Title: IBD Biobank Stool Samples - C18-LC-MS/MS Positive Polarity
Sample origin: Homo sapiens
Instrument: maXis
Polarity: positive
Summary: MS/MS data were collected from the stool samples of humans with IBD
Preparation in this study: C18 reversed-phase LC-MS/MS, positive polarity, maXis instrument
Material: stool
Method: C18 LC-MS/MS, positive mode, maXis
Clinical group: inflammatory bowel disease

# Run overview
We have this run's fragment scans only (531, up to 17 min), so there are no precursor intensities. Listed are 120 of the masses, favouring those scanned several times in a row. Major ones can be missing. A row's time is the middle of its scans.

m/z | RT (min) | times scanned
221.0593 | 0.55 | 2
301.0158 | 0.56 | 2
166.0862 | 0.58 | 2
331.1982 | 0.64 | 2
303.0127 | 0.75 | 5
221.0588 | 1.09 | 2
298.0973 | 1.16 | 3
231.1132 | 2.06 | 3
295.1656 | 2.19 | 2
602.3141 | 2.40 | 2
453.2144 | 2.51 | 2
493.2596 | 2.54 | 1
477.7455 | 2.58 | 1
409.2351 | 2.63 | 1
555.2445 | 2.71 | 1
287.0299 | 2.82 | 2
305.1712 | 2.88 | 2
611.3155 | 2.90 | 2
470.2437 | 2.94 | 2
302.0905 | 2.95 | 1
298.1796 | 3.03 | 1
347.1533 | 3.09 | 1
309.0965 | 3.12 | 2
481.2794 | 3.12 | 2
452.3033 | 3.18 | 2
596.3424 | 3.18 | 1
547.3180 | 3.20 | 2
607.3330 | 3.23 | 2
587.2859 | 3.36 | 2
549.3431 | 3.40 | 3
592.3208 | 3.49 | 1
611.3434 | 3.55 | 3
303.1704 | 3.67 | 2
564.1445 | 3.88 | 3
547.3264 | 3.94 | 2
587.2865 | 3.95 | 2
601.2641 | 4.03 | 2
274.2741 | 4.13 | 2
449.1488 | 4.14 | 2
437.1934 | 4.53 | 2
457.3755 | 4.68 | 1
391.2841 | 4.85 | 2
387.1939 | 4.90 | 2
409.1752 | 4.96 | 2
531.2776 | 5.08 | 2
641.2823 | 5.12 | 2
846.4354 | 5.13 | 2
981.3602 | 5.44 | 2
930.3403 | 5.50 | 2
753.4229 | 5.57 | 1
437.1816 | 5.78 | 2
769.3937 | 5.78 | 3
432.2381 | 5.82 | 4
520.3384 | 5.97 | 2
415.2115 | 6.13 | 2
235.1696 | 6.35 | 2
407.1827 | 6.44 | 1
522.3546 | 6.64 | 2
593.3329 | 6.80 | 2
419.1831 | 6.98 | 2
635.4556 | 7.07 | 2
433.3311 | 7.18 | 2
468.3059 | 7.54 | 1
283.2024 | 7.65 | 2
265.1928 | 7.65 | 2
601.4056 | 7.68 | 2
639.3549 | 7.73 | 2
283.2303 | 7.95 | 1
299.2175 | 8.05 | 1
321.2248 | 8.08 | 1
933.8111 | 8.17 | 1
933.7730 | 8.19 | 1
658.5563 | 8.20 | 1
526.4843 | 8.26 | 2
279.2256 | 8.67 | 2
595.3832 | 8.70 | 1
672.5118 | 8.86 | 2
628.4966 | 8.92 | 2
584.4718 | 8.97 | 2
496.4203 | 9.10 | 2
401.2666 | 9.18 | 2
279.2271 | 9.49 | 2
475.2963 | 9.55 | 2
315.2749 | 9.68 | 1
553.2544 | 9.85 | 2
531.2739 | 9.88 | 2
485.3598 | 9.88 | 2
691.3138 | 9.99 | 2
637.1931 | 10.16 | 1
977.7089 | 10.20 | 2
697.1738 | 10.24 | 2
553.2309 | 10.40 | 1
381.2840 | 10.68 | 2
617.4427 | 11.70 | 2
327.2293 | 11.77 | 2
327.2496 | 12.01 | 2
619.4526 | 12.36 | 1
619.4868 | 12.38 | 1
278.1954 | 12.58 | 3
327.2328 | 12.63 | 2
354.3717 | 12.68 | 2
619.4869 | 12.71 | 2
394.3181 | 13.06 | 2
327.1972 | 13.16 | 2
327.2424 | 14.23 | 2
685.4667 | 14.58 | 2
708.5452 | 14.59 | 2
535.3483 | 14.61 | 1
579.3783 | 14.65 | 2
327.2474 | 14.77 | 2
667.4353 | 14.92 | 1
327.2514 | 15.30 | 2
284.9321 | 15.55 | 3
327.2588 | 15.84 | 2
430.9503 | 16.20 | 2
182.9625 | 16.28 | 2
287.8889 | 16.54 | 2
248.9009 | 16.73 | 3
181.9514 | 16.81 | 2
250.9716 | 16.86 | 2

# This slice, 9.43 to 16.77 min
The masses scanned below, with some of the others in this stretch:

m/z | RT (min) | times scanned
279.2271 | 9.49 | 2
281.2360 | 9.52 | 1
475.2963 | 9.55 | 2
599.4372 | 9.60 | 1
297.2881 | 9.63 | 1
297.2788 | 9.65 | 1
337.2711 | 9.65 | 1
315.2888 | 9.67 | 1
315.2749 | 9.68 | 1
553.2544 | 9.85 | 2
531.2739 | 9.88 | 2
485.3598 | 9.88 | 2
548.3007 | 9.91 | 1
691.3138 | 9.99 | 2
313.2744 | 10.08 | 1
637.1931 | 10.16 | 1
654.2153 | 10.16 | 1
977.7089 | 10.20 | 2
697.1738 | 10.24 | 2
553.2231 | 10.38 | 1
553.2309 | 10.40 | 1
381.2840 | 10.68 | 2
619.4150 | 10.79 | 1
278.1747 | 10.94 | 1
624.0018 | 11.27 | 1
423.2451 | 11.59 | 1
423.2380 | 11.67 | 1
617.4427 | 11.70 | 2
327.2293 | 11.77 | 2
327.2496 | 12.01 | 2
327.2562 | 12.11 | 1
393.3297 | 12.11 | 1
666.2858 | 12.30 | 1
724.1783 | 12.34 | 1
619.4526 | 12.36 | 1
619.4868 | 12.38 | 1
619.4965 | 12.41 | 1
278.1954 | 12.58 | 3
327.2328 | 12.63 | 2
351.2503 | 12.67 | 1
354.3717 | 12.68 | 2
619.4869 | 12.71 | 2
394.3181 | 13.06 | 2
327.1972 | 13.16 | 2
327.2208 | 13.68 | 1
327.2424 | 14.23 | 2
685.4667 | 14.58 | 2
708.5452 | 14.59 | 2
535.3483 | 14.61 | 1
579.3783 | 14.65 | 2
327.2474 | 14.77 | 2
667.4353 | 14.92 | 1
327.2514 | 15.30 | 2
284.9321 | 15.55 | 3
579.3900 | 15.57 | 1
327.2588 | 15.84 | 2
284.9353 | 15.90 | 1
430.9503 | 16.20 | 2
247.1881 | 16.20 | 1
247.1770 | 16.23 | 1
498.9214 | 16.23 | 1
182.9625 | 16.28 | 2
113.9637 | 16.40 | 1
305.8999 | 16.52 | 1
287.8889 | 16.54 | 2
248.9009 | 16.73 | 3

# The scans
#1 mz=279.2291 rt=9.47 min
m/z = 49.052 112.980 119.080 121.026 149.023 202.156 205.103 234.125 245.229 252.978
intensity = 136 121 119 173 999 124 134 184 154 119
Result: Ion formula probably C18H31O2+. A better scan would help confirm this. Much of the strong signal is not assigned to this ion.

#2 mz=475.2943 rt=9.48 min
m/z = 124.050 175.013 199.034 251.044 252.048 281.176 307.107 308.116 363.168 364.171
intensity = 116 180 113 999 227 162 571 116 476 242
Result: Ion formula probably C28H44O4P+.
Candidates for C28H43O4P [M+H]+, with the chance of each:
  CC(C)(C)CC(C)(C)c1ccc(OP(=O)(O)Oc2ccc(C(C)(C)CC(C)(C)C)cc2)cc1 (32%)
  bis(4-tert-butylphenyl) 2-ethylhexyl phosphate, CCCCC(CC)COP(=O)(Oc1ccc(C(C)(C)C)cc1)Oc1ccc(C(C)(C)C)cc1 (6%)
  none of these (62%)
Peak assignments:
  251.044 C12H12O4P+
  307.107 C16H20O4P+ (C12H24 lost)
  308.116 C16H21O4P+•
  363.168 C20H28O4P+ (C8H16 lost)

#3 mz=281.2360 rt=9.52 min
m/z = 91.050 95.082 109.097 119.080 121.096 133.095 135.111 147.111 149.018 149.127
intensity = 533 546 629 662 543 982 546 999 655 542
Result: No confident formula. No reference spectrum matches.

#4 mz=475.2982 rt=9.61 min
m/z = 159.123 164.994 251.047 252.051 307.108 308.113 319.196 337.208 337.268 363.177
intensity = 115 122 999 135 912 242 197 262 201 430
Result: Ion formula probably C28H44O4P+. Much of the strong signal is not assigned to this ion.

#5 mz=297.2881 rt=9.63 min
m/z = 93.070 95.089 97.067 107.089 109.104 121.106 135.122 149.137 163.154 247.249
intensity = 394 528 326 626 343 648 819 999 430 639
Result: Fragments with one fitting formula: 93.070 C7H9+. No confident formula. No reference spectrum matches.

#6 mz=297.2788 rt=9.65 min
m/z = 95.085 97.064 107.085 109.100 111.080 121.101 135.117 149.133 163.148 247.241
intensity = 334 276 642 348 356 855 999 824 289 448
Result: Tentatively the lipid FA 18:1 methyl ester (C19H36O2, [M+H]+).
Peak assignments:
  95.085 C7H11+
  97.064 C6H9O+
  107.085 C8H11+
  109.100 C8H13+ (C11H24O2 lost)
  111.080 C7H11O+ (C12H26O lost)
  121.101 C9H13+
  135.117 C10H15+
  149.133 C11H17+
  163.148 C12H19+
  247.241 C18H31+

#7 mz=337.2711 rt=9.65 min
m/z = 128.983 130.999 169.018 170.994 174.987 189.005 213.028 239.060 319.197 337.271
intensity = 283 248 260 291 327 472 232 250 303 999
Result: Composition C19H38NaO3+; not identified further. Another ion of the same compound would help confirm this. Much of the strong signal is not assigned to this ion.

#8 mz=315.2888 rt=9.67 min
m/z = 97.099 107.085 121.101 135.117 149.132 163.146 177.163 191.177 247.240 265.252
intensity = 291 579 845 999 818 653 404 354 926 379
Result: C19H39O3+; most likely C19H38O3 as [M+H]+. No structure assigned. Class: Fatty Acyls.
Peak assignments:
  107.085 C8H11+
  121.101 C9H13+
  135.117 C10H15+
  149.132 C11H17+
  163.146 C12H19+
  247.240 C18H31+
  265.252 C18H33O+

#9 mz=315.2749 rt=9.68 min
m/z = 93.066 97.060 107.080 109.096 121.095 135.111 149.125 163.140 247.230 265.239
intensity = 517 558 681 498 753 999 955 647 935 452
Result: Fragments with one fitting formula: 107.080 C3H11N2O2+. No confident formula. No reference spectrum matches.

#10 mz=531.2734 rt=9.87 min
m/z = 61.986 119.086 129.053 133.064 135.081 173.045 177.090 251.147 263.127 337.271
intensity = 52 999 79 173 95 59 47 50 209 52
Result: Fragments with one fitting formula: 135.081 C9H11O+, 119.086 C9H11+. No confident formula. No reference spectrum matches.

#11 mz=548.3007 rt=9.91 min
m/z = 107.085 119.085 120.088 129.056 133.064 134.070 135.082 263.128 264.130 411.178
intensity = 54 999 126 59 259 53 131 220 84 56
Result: Fragments with one fitting formula: 119.085 C9H11+, 107.085 C8H11+. No confident formula. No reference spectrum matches.

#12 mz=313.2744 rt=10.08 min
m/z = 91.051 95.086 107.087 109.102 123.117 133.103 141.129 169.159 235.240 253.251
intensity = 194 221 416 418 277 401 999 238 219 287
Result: Ion formula probably C19H37O3+. A better scan would help confirm this.

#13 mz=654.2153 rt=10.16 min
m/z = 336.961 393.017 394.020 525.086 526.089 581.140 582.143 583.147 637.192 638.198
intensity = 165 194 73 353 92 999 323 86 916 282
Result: No confident formula. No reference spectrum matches.

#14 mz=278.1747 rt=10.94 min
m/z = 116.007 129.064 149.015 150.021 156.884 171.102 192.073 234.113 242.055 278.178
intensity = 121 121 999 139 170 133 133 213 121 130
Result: Ion formula probably C16H24NO3+. Much of the strong signal is not assigned to this ion.

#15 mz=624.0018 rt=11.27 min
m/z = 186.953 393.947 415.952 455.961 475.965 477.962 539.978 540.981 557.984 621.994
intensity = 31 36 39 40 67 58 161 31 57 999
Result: Reads as inorganic or metal-containing ion.

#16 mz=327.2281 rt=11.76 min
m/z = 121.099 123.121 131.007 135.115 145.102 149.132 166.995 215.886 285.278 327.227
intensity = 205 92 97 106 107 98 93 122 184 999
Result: Ion formula probably C20H32NaO2+.

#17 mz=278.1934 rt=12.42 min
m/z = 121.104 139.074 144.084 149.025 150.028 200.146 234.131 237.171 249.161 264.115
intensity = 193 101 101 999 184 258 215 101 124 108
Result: Precursor loses C6H6 to 200.146. Candidate ion formulas, none certain: C17H28NS+ 0.15. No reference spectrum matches.

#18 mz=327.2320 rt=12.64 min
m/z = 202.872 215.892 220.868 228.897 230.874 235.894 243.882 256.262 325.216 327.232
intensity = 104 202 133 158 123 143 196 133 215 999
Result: Ion formula probably C22H31O2+.

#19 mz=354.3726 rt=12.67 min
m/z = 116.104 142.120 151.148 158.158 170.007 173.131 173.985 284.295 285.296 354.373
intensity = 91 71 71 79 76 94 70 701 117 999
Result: Ion formula probably C23H48NO+.
Peak assignments:
  151.148 C11H19+
  284.295 C18H38NO+ (C5H10 lost)
  354.373 precursor

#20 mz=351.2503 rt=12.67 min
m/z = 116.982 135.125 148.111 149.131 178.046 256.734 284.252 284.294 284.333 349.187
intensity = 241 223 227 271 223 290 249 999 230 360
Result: Fragments with one fitting formula: 148.111 C10H14N+. No confident formula. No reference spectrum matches.

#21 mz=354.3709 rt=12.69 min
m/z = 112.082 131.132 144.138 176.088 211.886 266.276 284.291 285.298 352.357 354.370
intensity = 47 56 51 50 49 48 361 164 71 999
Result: C23H48NO+; most likely C23H47NO as [M+H]+. No structure assigned.

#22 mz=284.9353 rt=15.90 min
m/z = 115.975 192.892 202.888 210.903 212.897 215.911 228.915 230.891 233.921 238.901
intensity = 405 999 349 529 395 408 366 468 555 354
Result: Reads as inorganic or metal-containing ion.

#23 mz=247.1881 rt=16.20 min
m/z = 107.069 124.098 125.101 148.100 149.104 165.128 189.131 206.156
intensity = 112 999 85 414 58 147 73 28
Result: The ion at 124.098 would be the monomer if this is a proton-bound dimer. Fragments with one fitting formula: 107.069 C4H11O3+. No confident formula. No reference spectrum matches.

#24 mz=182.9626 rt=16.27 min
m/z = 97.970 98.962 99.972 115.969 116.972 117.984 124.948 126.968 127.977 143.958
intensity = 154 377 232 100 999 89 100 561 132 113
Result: Reads as inorganic or metal-containing ion.

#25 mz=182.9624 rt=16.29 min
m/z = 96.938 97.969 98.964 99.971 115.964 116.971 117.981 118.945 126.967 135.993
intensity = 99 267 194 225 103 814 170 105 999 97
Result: Reads as inorganic or metal-containing ion.

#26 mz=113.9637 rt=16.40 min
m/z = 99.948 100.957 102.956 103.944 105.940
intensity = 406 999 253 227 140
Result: Reads as inorganic or metal-containing ion.

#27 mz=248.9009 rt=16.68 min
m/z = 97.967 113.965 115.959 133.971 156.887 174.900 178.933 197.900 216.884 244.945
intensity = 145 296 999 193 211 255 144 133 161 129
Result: Reads as inorganic or metal-containing ion. A better scan would help confirm this.

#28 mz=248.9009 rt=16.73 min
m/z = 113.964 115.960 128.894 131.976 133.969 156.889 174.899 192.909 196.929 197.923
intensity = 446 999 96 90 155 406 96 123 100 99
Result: Reads as inorganic or metal-containing ion. A better scan would help confirm this.

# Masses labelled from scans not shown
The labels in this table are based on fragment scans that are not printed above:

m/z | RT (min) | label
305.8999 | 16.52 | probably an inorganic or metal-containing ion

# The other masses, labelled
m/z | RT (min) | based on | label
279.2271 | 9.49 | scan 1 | tentatively C18H31O2+ (the spectrum may be mixed)
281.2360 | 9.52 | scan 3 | unlabelled
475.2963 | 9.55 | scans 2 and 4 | tentatively C28H44O4P+
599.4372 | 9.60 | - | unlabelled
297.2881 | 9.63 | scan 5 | unlabelled
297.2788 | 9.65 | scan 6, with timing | tentatively FA 18:1 methyl ester, C19H36O2 [M+H]+, though it may just be [M+H-H2O]+ of the molecule that gives 315.2888 (C19H38O3)
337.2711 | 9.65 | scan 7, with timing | probably [M+Na]+ of the molecule that gives 315.2888 (C19H38O3)
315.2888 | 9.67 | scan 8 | probably C19H38O3 [M+H]+
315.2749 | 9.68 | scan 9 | unlabelled
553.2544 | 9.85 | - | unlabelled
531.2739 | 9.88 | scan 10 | unlabelled
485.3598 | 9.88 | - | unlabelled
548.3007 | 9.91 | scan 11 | unlabelled
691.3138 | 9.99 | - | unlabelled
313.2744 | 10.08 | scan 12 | tentatively C19H37O3+
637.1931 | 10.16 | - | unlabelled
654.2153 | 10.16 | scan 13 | unlabelled
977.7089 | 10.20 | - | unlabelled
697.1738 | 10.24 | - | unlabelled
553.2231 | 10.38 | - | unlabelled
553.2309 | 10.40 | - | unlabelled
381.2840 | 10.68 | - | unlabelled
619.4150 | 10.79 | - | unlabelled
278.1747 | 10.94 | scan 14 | tentatively C16H24NO3+ (the spectrum may be mixed)
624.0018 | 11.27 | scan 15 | probably an inorganic or metal-containing ion
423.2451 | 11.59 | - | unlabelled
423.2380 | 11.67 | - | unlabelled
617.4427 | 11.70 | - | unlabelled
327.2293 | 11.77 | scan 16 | tentatively C20H32NaO2+
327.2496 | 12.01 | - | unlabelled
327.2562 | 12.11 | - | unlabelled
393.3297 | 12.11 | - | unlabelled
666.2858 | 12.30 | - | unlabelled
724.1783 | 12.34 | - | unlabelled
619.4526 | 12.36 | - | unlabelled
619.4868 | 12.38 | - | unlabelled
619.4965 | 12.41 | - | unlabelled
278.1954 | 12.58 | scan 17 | unlabelled
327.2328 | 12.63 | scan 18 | tentatively C22H31O2+
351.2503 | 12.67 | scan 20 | unlabelled
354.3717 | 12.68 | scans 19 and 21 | probably C23H47NO [M+H]+
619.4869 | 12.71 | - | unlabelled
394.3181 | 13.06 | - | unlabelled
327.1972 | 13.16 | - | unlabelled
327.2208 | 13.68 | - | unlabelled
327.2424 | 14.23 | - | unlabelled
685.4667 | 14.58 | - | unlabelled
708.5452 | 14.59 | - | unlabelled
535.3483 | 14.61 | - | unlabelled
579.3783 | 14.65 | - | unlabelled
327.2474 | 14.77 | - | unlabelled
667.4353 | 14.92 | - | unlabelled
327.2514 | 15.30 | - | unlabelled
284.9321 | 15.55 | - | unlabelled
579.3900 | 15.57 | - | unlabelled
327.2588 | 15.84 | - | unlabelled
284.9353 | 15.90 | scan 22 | probably an inorganic or metal-containing ion
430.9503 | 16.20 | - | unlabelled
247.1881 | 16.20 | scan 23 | unlabelled
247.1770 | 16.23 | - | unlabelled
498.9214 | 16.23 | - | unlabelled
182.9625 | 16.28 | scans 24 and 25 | probably an inorganic or metal-containing ion
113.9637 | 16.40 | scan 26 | probably an inorganic or metal-containing ion
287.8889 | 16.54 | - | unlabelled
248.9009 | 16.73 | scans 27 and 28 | probably an inorganic or metal-containing ion

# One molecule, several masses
- At 9.67 min, 2 masses probably come from one molecule, C19H38O3: 315.2888 [M+H]+ and 337.2711 [M+Na]+.